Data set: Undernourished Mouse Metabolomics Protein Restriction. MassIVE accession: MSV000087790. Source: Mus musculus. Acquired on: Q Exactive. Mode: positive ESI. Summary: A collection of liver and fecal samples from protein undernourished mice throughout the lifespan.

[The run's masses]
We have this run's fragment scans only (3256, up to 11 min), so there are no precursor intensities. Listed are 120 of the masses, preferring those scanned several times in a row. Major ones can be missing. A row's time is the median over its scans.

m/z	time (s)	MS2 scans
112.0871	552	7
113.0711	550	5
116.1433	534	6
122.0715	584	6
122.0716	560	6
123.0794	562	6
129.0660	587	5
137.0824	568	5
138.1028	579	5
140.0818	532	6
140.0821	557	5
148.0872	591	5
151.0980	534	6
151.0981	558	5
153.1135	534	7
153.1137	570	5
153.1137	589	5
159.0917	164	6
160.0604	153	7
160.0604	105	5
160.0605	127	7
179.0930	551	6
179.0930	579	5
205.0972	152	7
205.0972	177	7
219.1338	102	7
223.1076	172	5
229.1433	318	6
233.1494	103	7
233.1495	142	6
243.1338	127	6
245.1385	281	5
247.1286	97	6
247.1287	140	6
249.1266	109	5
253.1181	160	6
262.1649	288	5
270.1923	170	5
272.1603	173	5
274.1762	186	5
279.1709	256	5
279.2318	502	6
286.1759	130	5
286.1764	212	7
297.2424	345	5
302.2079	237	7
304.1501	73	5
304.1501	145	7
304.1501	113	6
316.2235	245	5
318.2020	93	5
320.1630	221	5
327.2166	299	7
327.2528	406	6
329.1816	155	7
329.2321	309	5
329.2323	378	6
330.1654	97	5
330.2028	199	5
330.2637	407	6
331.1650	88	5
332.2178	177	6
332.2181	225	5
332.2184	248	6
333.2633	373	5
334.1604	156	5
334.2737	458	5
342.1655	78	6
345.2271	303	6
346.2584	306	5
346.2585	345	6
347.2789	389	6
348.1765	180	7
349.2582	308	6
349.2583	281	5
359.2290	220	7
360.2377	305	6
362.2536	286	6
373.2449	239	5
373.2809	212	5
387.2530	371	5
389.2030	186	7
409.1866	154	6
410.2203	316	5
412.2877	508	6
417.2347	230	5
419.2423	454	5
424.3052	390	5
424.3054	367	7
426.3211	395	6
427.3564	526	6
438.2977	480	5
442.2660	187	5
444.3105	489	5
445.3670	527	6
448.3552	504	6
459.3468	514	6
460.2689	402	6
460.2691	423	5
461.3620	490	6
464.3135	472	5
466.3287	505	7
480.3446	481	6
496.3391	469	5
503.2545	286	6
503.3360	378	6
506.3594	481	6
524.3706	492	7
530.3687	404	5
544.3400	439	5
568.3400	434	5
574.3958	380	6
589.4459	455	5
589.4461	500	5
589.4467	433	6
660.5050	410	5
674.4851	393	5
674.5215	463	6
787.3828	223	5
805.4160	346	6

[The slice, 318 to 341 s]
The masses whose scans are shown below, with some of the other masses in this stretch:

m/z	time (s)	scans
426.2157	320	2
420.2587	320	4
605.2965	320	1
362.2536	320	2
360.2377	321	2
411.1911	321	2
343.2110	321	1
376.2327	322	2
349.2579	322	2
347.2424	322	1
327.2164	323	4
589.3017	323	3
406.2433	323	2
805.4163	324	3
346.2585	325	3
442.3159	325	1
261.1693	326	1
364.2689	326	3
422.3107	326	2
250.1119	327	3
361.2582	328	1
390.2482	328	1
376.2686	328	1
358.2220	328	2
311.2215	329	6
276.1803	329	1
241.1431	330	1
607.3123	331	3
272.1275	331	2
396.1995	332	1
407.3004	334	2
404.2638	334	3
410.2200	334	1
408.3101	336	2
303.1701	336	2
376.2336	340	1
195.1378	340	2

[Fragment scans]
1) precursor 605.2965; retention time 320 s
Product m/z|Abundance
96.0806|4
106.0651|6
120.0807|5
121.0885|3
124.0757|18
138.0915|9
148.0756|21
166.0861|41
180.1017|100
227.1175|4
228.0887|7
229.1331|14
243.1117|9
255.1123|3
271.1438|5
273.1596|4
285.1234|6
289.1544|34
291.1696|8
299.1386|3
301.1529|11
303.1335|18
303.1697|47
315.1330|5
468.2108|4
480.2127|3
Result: Likely formula C33H40N4O7 ([M+H]+, ion C33H41N4O7+). (p = 0.91). Likely class: Tetrapyrroles and derivatives.
Peak formulas, by exact mass:
- 96.0806 C6H10N+
- 106.0651 C7H8N+
- 120.0807 C8H10N+
- 124.0757 C7H10NO+
- 138.0915 C8H12NO+
- 148.0756 C9H10NO+
- 166.0861 C9H12NO2+
- 180.1017 C10H14NO2+
- 227.1175 C14H15N2O+
- 229.1331 C14H17N2O+
- 243.1117 C14H15N2O2+
- 271.1438 C16H19N2O2+
- 273.1596 C16H21N2O2+
- 285.1234 C16H17N2O3+
- 289.1544 C16H21N2O3+
- 291.1696 C16H23N2O3+
- 303.1335 C16H19N2O4+
- 303.1697 C17H23N2O3+
- 315.1330 C17H19N2O4+

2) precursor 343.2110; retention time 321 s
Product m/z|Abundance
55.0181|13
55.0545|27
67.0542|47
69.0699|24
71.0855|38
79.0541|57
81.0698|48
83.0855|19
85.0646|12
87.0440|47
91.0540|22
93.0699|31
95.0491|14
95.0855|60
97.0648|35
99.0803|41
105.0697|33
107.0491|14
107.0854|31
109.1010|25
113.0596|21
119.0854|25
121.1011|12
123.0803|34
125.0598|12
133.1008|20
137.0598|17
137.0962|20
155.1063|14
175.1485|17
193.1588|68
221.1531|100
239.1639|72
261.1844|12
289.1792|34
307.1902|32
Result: Composition C18H31O6+; not identified further. (p = 1.00).
Peak formulas, by exact mass:
- 55.0181 C3H3O+
- 55.0545 C4H7+
- 67.0542 C5H7+
- 69.0699 C5H9+
- 71.0855 C5H11+
- 79.0541 C6H7+
- 81.0698 C6H9+
- 83.0855 C6H11+
- 85.0646 C5H9O+
- 87.0440 C4H7O2+
- 91.0540 C7H7+
- 93.0699 C7H9+
- 95.0491 C6H7O+
- 95.0855 C7H11+
- 97.0648 C6H9O+
- 99.0803 C6H11O+
- 105.0697 C8H9+
- 107.0491 C7H7O+
- 107.0854 C8H11+
- 109.1010 C8H13+
- 113.0596 C6H9O2+
- 119.0854 C9H11+
- 121.1011 C9H13+
- 123.0803 C8H11O+
- 125.0598 C7H9O2+
- 133.1008 C10H13+
- 137.0598 C8H9O2+
- 137.0962 C9H13O+
- 155.1063 C9H15O2+
- 175.1485 C13H19+
- 193.1588 C13H21O+
- 221.1531 C14H21O2+
- 239.1639 C14H23O3+
- 261.1844 C17H25O2+
- 289.1792 C18H25O3+ (loss of 3 H2O)
- 307.1902 C18H27O4+ (loss of 2 H2O)

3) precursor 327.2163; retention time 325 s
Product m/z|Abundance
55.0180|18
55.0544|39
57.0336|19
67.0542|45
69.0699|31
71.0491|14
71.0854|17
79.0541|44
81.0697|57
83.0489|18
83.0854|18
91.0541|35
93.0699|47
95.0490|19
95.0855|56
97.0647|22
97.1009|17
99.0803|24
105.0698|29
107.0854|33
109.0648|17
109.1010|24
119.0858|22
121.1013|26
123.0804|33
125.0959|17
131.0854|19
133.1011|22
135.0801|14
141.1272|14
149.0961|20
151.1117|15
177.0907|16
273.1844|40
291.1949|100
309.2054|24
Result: Composition C18H31O5+; not identified further. (p = 1.00).
Peak formulas, by exact mass:
- 55.0180 C3H3O+
- 55.0544 C4H7+
- 57.0336 C3H5O+
- 67.0542 C5H7+
- 69.0699 C5H9+
- 71.0491 C4H7O+
- 71.0854 C5H11+
- 79.0541 C6H7+
- 81.0697 C6H9+
- 83.0489 C5H7O+
- 83.0854 C6H11+
- 91.0541 C7H7+
- 93.0699 C7H9+
- 95.0490 C6H7O+
- 95.0855 C7H11+
- 97.0647 C6H9O+
- 97.1009 C7H13+
- 99.0803 C6H11O+
- 105.0698 C8H9+
- 107.0854 C8H11+
- 109.0648 C7H9O+
- 109.1010 C8H13+
- 119.0858 C9H11+
- 121.1013 C9H13+
- 123.0804 C8H11O+
- 125.0959 C8H13O+
- 131.0854 C10H11+
- 133.1011 C10H13+
- 135.0801 C9H11O+
- 141.1272 C9H17O+
- 149.0961 C10H13O+
- 151.1117 C10H15O+
- 177.0907 C11H13O2+
- 273.1844 C18H25O2+ (loss of 3 H2O)
- 291.1949 C18H27O3+ (loss of 2 H2O)
- 309.2054 C18H29O4+ (loss of H2O)

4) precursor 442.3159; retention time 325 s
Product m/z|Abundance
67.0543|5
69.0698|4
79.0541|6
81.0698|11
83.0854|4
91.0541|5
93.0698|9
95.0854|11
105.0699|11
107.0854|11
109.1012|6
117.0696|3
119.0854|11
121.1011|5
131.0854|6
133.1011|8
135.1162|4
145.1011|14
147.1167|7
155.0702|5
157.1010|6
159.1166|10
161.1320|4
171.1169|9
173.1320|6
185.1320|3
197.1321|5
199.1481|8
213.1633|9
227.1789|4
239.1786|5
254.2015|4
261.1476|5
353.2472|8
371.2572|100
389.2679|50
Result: Composition C24H44NO6+; not identified further. (p = 1.00). Likely class: Steroids and steroid derivatives.
Peak formulas, by exact mass:
- 67.0543 C5H7+
- 79.0541 C6H7+
- 81.0698 C6H9+
- 91.0541 C7H7+
- 93.0698 C7H9+
- 95.0854 C7H11+
- 105.0699 C8H9+
- 107.0854 C8H11+
- 109.1012 C8H13+
- 119.0854 C9H11+
- 121.1011 C9H13+
- 131.0854 C10H11+
- 133.1011 C10H13+
- 145.1011 C11H13+
- 147.1167 C11H15+
- 155.0702 C8H11O3+
- 157.1010 C12H13+
- 159.1166 C12H15+
- 171.1169 C13H15+
- 173.1320 C13H17+
- 197.1321 C15H17+
- 199.1481 C15H19+
- 213.1633 C16H21+
- 239.1786 C18H23+
- 353.2472 C24H33O2+
- 371.2572 C24H35O3+
- 389.2679 C24H37O4+ (loss of 2 H2O + NH3)

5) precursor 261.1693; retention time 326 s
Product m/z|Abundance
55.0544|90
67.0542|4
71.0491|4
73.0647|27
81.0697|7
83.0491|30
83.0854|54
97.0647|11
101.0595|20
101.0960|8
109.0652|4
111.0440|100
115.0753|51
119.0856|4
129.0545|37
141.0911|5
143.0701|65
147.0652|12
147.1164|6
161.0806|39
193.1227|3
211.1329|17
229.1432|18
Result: Likely formula C13H24O5 ([M+H]+, ion C13H25O5+). (p = 1.00).
Chance of each structure for C13H24O5 [M+H]+:
- 6-O-(6-hydroxyhexyl) 1-O-methyl hexanedioate, COC(=O)CCCCC(=O)OCCCCCCO, p=0.45
- O=C(O)CCCCCC(=O)OCCCCCCO (in silico), p=0.06
- other, p=0.49
Peak formulas, by exact mass:
- 55.0544 C4H7+
- 73.0647 C4H9O+
- 81.0697 C6H9+
- 83.0491 C5H7O+
- 83.0854 C6H11+
- 97.0647 C6H9O+
- 101.0595 C5H9O2+
- 101.0960 C6H13O+
- 111.0440 C6H7O2+
- 115.0753 C6H11O2+
- 119.0856 C9H11+
- 129.0545 C6H9O3+
- 141.0911 C8H13O2+
- 143.0701 C7H11O3+
- 147.0652 C6H11O4+
- 147.1164 C11H15+
- 161.0806 C7H13O4+
- 211.1329 C12H19O3+
- 229.1432 C12H21O4+ (loss of CH4O)

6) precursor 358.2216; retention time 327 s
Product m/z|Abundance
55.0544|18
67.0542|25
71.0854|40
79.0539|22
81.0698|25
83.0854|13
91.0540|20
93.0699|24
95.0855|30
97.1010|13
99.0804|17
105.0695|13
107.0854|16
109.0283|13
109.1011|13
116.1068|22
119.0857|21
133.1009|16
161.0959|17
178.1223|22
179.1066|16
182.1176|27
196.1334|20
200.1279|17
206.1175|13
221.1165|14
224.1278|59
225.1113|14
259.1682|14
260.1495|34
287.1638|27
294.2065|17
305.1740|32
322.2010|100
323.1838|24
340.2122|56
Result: Likely formula C18H31NO6 ([M+H]+, ion C18H32NO6+). (p = 0.70).
Peak formulas, by exact mass:
- 55.0544 C4H7+
- 67.0542 C5H7+
- 71.0854 C5H11+
- 79.0539 C6H7+
- 81.0698 C6H9+
- 83.0854 C6H11+
- 91.0540 C7H7+
- 93.0699 C7H9+
- 95.0855 C7H11+
- 97.1010 C7H13+
- 99.0804 C6H11O+
- 105.0695 C8H9+
- 107.0854 C8H11+
- 109.0283 C6H5O2+
- 109.1011 C8H13+
- 116.1068 C6H14NO+
- 119.0857 C9H11+
- 133.1009 C10H13+
- 161.0959 C11H13O+
- 178.1223 C11H16NO+
- 179.1066 C11H15O2+
- 182.1176 C10H16NO2+
- 196.1334 C11H18NO2+
- 200.1279 C10H18NO3+
- 224.1278 C12H18NO3+
- 225.1113 C12H17O4+
- 259.1682 C17H23O2+
- 260.1495 C12H22NO5+ (loss of C6H10O)
- 287.1638 C18H23O3+
- 294.2065 C17H28NO3+ (loss of CH2O2 + H2O)
- 305.1740 C18H25O4+ (loss of 2 H2O + NH3)
- 322.2010 C18H28NO4+ (loss of 2 H2O)
- 323.1838 C18H27O5+ (loss of H2O + NH3)
- 340.2122 C18H30NO5+ (loss of H2O)

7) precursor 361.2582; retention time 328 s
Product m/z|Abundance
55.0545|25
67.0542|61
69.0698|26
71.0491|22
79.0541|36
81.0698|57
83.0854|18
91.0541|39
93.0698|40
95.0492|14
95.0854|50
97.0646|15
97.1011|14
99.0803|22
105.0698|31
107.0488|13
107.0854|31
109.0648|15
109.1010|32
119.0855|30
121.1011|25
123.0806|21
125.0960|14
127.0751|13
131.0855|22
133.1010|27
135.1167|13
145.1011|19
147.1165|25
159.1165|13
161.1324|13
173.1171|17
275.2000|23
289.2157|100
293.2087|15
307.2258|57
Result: Likely formula C19H36O6 ([M+H]+, ion C19H37O6+). (p = 0.93). Likely class: Fatty Acyls.
Peak formulas, by exact mass:
- 55.0545 C4H7+
- 67.0542 C5H7+
- 69.0698 C5H9+
- 71.0491 C4H7O+
- 79.0541 C6H7+
- 81.0698 C6H9+
- 83.0854 C6H11+
- 91.0541 C7H7+
- 93.0698 C7H9+
- 95.0492 C6H7O+
- 95.0854 C7H11+
- 97.0646 C6H9O+
- 97.1011 C7H13+
- 99.0803 C6H11O+
- 105.0698 C8H9+
- 107.0488 C7H7O+
- 107.0854 C8H11+
- 109.0648 C7H9O+
- 109.1010 C8H13+
- 119.0855 C9H11+
- 121.1011 C9H13+
- 123.0806 C8H11O+
- 125.0960 C8H13O+
- 127.0751 C7H11O2+
- 131.0855 C10H11+
- 133.1010 C10H13+
- 135.1167 C10H15+
- 145.1011 C11H13+
- 147.1165 C11H15+
- 159.1165 C12H15+
- 161.1324 C12H17+
- 173.1171 C9H17O3+
- 275.2000 C18H27O2+
- 289.2157 C19H29O2+
- 307.2258 C19H31O3+ (loss of 3 H2O)

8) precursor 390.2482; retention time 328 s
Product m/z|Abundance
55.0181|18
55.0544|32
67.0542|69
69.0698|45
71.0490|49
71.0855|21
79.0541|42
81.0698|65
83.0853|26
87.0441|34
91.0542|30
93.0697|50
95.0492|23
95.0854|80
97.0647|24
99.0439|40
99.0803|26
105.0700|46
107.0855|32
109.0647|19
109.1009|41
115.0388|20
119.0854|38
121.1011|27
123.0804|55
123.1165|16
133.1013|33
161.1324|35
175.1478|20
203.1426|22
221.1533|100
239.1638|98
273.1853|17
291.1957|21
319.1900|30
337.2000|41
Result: Likely formula C19H32O7 ([M+NH4]+, ion C19H36NO7+). (p = 0.97).
Peak formulas, by exact mass:
- 55.0181 C3H3O+
- 55.0544 C4H7+
- 67.0542 C5H7+
- 69.0698 C5H9+
- 71.0490 C4H7O+
- 71.0855 C5H11+
- 79.0541 C6H7+
- 81.0698 C6H9+
- 83.0853 C6H11+
- 87.0441 C4H7O2+
- 91.0542 C7H7+
- 93.0697 C7H9+
- 95.0492 C6H7O+
- 95.0854 C7H11+
- 97.0647 C6H9O+
- 99.0439 C5H7O2+
- 99.0803 C6H11O+
- 105.0700 C8H9+
- 107.0855 C8H11+
- 109.0647 C7H9O+
- 109.1009 C8H13+
- 115.0388 C5H7O3+
- 119.0854 C9H11+
- 121.1011 C9H13+
- 123.0804 C8H11O+
- 123.1165 C9H15+
- 133.1013 C10H13+
- 161.1324 C12H17+
- 175.1478 C13H19+
- 203.1426 C14H19O+
- 239.1638 C14H23O3+
- 273.1853 C18H25O2+
- 291.1957 C18H27O3+
- 319.1900 C19H27O4+
- 337.2000 C19H29O5+ (loss of 2 H2O + NH3)

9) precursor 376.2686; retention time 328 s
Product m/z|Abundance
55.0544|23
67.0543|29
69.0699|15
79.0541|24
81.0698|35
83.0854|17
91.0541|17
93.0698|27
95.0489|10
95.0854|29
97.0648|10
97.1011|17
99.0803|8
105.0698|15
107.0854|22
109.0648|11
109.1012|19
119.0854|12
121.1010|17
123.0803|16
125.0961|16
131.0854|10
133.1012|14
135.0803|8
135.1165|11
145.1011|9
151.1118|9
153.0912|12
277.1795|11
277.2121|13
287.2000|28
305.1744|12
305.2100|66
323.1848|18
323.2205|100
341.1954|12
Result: Likely formula C19H34O6 ([M+NH4]+, ion C19H38NO6+). (p = 0.95).
Peak formulas, by exact mass:
- 55.0544 C4H7+
- 67.0543 C5H7+
- 69.0699 C5H9+
- 79.0541 C6H7+
- 81.0698 C6H9+
- 83.0854 C6H11+
- 91.0541 C7H7+
- 93.0698 C7H9+
- 95.0489 C6H7O+
- 95.0854 C7H11+
- 97.0648 C6H9O+
- 97.1011 C7H13+
- 99.0803 C6H11O+
- 105.0698 C8H9+
- 107.0854 C8H11+
- 109.0648 C7H9O+
- 109.1012 C8H13+
- 119.0854 C9H11+
- 121.1010 C9H13+
- 123.0803 C8H11O+
- 125.0961 C8H13O+
- 131.0854 C10H11+
- 133.1012 C10H13+
- 135.0803 C9H11O+
- 135.1165 C10H15+
- 145.1011 C11H13+
- 151.1118 C10H15O+
- 153.0912 C9H13O2+
- 277.1795 C17H25O3+
- 287.2000 C19H27O2+
- 305.2100 C19H29O3+
- 323.2205 C19H31O4+ (loss of 2 H2O + NH3)

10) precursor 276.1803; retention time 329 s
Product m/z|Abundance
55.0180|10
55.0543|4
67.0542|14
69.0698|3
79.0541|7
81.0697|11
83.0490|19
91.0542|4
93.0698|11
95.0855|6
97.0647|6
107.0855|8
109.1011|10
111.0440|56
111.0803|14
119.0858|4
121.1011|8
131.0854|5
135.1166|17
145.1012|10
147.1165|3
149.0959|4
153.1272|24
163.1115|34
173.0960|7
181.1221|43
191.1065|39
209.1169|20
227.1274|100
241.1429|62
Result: Level 3: related to the [M+NH4]+ ion of 4-Oxododecanedioic acid, O=C(O)CCCCCCCC(=O)CCC(=O)O, with +CH2 (+14.0157 Da). That gives C13H22O5 ([M+NH4]+). Reads as one more CH2 (methylated form or homolog). The formula is firmer than the structure.
Peak formulas, by exact mass:
- 79.0541 C6H7+
- 83.0490 C5H7O+
- 91.0542 C7H7+
- 93.0698 C7H9+
- 95.0855 C7H11+
- 97.0647 C6H9O+
- 107.0855 C8H11+
- 109.1011 C8H13+
- 111.0440 C6H7O2+
- 111.0803 C7H11O+
- 119.0858 C9H11+
- 121.1011 C9H13+
- 131.0854 C10H11+
- 135.1166 C10H15+
- 145.1012 C11H13+
- 147.1165 C11H15+
- 149.0959 C10H13O+
- 153.1272 C10H17O+
- 163.1115 C11H15O+
- 173.0960 C12H13O+
- 181.1221 C11H17O2+
- 191.1065 C12H15O2+
- 209.1169 C12H17O3+
- 227.1274 C12H19O4+
- 241.1429 C13H21O4+ (loss of H2O + NH3)

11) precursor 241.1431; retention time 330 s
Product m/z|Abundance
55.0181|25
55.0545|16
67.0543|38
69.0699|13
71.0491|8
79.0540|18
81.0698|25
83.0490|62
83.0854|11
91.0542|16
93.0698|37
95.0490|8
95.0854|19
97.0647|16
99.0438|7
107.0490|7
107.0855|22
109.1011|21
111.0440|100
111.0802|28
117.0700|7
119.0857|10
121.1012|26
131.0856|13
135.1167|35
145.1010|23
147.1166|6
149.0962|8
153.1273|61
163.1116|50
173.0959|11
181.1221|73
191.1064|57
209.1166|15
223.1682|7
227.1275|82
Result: Appears at about the same time as scan 10, and the two masses fit one molecule, C13H22O5, as [M+NH4]+ there and [M+H-H2O]+ here. So this ion is probably C13H21O4+.
Chance of each structure for C13H20O4 [M+H]+:
- methyl 7-(3-hydroxy-5-oxocyclopenten-1-yl)heptanoate, COC(=O)CCCCCCC1=CC(O)CC1=O, p=0.09
- methyl 7-(2,5-dioxocyclopentyl)heptanoate, COC(=O)CCCCCCC1C(=O)CCC1=O, p=0.09
- methyl 7-(2-methyl-5-oxo-2H-furan-4-yl)heptanoate, COC(=O)CCCCCCC1=CC(C)OC1=O, p=0.04
- methyl 7-(4-hydroxy-5-oxocyclopenten-1-yl)heptanoate, COC(=O)CCCCCCC1=CCC(O)C1=O, p=0.04
- other, p=0.74
Peak formulas, by exact mass:
- 55.0181 C3H3O+
- 55.0545 C4H7+
- 67.0543 C5H7+
- 69.0699 C5H9+
- 71.0491 C4H7O+
- 79.0540 C6H7+
- 81.0698 C6H9+
- 83.0490 C5H7O+
- 83.0854 C6H11+
- 91.0542 C7H7+
- 93.0698 C7H9+
- 95.0490 C6H7O+
- 95.0854 C7H11+
- 97.0647 C6H9O+
- 99.0438 C5H7O2+
- 107.0490 C7H7O+
- 107.0855 C8H11+
- 109.1011 C8H13+
- 111.0440 C6H7O2+
- 111.0802 C7H11O+
- 117.0700 C9H9+
- 119.0857 C9H11+
- 121.1012 C9H13+
- 131.0856 C10H11+
- 135.1167 C10H15+
- 145.1010 C11H13+
- 147.1166 C11H15+ (loss of C2H6O4)
- 149.0962 C10H13O+ (loss of C3H8O3)
- 153.1273 C10H17O+ (loss of C3H4O3)
- 163.1116 C11H15O+ (loss of C2H6O3)
- 173.0959 C12H13O+
- 181.1221 C11H17O2+ (loss of C2H4O2)
- 191.1064 C12H15O2+
- 209.1166 C12H17O3+ (loss of CH4O)
- 227.1275 C12H19O4+ (loss of CH2)

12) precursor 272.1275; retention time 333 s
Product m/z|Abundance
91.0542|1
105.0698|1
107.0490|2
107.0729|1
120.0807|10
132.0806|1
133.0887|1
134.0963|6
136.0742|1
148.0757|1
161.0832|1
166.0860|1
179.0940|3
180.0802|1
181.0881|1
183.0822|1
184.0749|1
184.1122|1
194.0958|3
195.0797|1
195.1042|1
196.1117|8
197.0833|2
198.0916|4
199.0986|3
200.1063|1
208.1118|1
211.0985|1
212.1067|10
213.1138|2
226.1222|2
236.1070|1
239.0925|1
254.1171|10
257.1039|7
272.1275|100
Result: Composition C16H18NO3+; not identified further. (p = 0.99).
Peak formulas, by exact mass:
- 91.0542 C7H7+
- 105.0698 C8H9+
- 107.0490 C7H7O+
- 120.0807 C8H10N+
- 132.0806 C9H10N+
- 134.0963 C9H12N+
- 148.0757 C9H10NO+
- 161.0832 C10H11NO+•
- 166.0860 C9H12NO2+
- 179.0940 C10H13NO2+•
- 180.0802 C13H10N+ (loss of C3H8O3)
- 184.0749 C12H10NO+ (loss of C4H8O2)
- 184.1122 C13H14N+ (loss of C3H4O3)
- 194.0958 C14H12N+ (loss of C2H6O3)
- 195.0797 C14H11O+ (loss of C2H7NO2)
- 195.1042 C14H13N+•
- 196.1117 C14H14N+ (loss of C2H4O3)
- 197.0833 C13H11NO+•
- 198.0916 C13H12NO+ (loss of C3H6O2)
- 199.0986 C13H13NO+•
- 200.1063 C13H14NO+ (loss of C3H4O2)
- 208.1118 C15H14N+ (loss of CH2O2 + H2O)
- 211.0985 C14H13NO+•
- 212.1067 C14H14NO+ (loss of C2H4O2)
- 213.1138 C14H15NO+•
- 226.1222 C15H16NO+ (loss of CH2O2)
- 236.1070 C16H14NO+ (loss of 2 H2O)
- 254.1171 C16H16NO2+ (loss of H2O)
- 257.1039 C15H15NO3+•
- 272.1275 C16H18NO3+ (precursor)

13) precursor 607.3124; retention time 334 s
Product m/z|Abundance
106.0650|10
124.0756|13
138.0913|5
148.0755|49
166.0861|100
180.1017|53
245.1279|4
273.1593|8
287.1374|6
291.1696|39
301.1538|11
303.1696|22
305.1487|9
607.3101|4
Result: Composition C33H43N4O7+; not identified further. (p = 0.97). Likely class: Tetrapyrroles and derivatives.
Peak formulas, by exact mass:
- 106.0650 C7H8N+
- 124.0756 C7H10NO+
- 138.0913 C8H12NO+
- 148.0755 C9H10NO+
- 166.0861 C9H12NO2+
- 180.1017 C10H14NO2+
- 245.1279 C14H17N2O2+
- 273.1593 C16H21N2O2+
- 291.1696 C16H23N2O3+
- 301.1538 C17H21N2O3+
- 303.1696 C17H23N2O3+
- 305.1487 C16H21N2O4+
- 607.3101 C33H43N4O7+ (precursor)

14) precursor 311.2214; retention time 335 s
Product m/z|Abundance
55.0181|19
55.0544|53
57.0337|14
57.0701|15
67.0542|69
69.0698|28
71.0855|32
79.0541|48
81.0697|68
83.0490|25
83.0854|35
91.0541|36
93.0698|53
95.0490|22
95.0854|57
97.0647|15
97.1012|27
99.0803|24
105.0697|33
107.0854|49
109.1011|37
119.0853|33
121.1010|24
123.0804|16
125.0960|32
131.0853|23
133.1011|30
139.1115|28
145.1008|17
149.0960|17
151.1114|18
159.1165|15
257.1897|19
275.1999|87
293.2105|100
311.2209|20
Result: Composition C18H31O4+; not identified further. (p = 1.00).
Peak formulas, by exact mass:
- 55.0181 C3H3O+
- 55.0544 C4H7+
- 57.0337 C3H5O+
- 57.0701 C4H9+
- 67.0542 C5H7+
- 69.0698 C5H9+
- 71.0855 C5H11+
- 79.0541 C6H7+
- 81.0697 C6H9+
- 83.0490 C5H7O+
- 83.0854 C6H11+
- 91.0541 C7H7+
- 93.0698 C7H9+
- 95.0490 C6H7O+
- 95.0854 C7H11+
- 97.0647 C6H9O+
- 97.1012 C7H13+
- 99.0803 C6H11O+
- 105.0697 C8H9+
- 107.0854 C8H11+
- 109.1011 C8H13+
- 119.0853 C9H11+
- 121.1010 C9H13+
- 123.0804 C8H11O+
- 125.0960 C8H13O+
- 131.0853 C10H11+
- 133.1011 C10H13+
- 139.1115 C9H15O+
- 145.1008 C11H13+
- 149.0960 C10H13O+
- 151.1114 C10H15O+
- 159.1165 C12H15+
- 257.1897 C18H25O+ (loss of 3 H2O)
- 275.1999 C18H27O2+ (loss of 2 H2O)
- 293.2105 C18H29O3+ (loss of H2O)
- 311.2209 C18H31O4+ (precursor)

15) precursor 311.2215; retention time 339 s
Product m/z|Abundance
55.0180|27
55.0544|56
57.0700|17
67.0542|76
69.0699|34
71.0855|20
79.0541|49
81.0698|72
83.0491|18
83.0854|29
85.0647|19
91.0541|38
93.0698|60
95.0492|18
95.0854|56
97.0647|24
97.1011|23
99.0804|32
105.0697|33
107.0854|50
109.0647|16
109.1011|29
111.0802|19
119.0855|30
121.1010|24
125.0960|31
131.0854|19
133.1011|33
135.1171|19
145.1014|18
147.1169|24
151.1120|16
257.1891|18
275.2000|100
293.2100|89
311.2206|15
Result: Composition C18H31O4+; not identified further. (p = 1.00).
Peak formulas, by exact mass:
- 55.0180 C3H3O+
- 55.0544 C4H7+
- 57.0700 C4H9+
- 67.0542 C5H7+
- 69.0699 C5H9+
- 71.0855 C5H11+
- 79.0541 C6H7+
- 81.0698 C6H9+
- 83.0491 C5H7O+
- 83.0854 C6H11+
- 85.0647 C5H9O+
- 91.0541 C7H7+
- 93.0698 C7H9+
- 95.0492 C6H7O+
- 95.0854 C7H11+
- 97.0647 C6H9O+
- 97.1011 C7H13+
- 99.0804 C6H11O+
- 105.0697 C8H9+
- 107.0854 C8H11+
- 109.0647 C7H9O+
- 109.1011 C8H13+
- 111.0802 C7H11O+
- 119.0855 C9H11+
- 121.1010 C9H13+
- 125.0960 C8H13O+
- 131.0854 C10H11+
- 133.1011 C10H13+
- 135.1171 C10H15+
- 145.1014 C11H13+
- 147.1169 C11H15+
- 151.1120 C10H15O+
- 257.1891 C18H25O+ (loss of 3 H2O)
- 275.2000 C18H27O2+ (loss of 2 H2O)
- 293.2100 C18H29O3+ (loss of H2O)
- 311.2206 C18H31O4+ (precursor)

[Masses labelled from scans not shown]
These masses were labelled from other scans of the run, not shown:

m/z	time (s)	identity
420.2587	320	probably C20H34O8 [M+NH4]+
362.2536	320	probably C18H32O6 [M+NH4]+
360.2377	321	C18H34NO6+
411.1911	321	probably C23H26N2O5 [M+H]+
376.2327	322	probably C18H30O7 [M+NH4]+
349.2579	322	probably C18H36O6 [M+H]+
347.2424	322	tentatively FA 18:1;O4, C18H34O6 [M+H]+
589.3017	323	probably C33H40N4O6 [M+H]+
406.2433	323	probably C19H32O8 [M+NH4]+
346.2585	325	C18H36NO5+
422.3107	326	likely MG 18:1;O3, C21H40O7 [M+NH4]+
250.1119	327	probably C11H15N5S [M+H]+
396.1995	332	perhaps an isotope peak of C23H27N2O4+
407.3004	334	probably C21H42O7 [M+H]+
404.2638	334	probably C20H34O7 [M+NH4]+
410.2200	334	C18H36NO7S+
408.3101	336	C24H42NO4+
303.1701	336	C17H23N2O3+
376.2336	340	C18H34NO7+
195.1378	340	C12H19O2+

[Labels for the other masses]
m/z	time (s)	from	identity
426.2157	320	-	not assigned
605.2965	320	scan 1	probably C33H40N4O7 [M+H]+
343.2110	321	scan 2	C18H31O6+
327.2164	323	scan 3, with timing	probably [M+H-H2O]+ of the molecule that gives 362.2536 (C18H32O6)
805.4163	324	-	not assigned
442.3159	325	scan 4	C24H44NO6+
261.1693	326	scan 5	probably C13H24O5 [M+H]+
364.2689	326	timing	probably [M+NH4]+ of the molecule that gives 347.2424 (tentatively FA 18:1;O4)
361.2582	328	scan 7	probably C19H36O6 [M+H]+
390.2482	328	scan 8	probably C19H32O7 [M+NH4]+
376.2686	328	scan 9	probably C19H34O6 [M+NH4]+
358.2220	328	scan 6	probably C18H31NO6 [M+H]+
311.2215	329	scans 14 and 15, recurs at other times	C18H31O4+ (perhaps background, or a peak's tail)
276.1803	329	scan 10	probably C13H22O5 [M+NH4]+
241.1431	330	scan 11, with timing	probably [M+H-H2O]+ of the molecule that gives 276.1803 (C13H22O5)
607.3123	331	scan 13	C33H43N4O7+
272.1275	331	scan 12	C16H18NO3+

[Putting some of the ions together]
- At 320 s, 2 masses probably come from one molecule, C18H32O6: 362.2536 [M+NH4]+ and 327.2164 [M+H-H2O]+.
- At 322 s, 2 masses probably come from one molecule, tentatively FA 18:1;O4 (C18H34O6): 347.2424 [M+H]+ and 364.2689 [M+NH4]+.
- At 329 s, 2 masses probably come from one molecule, C13H22O5: 276.1803 [M+NH4]+ and 241.1431 [M+H-H2O]+.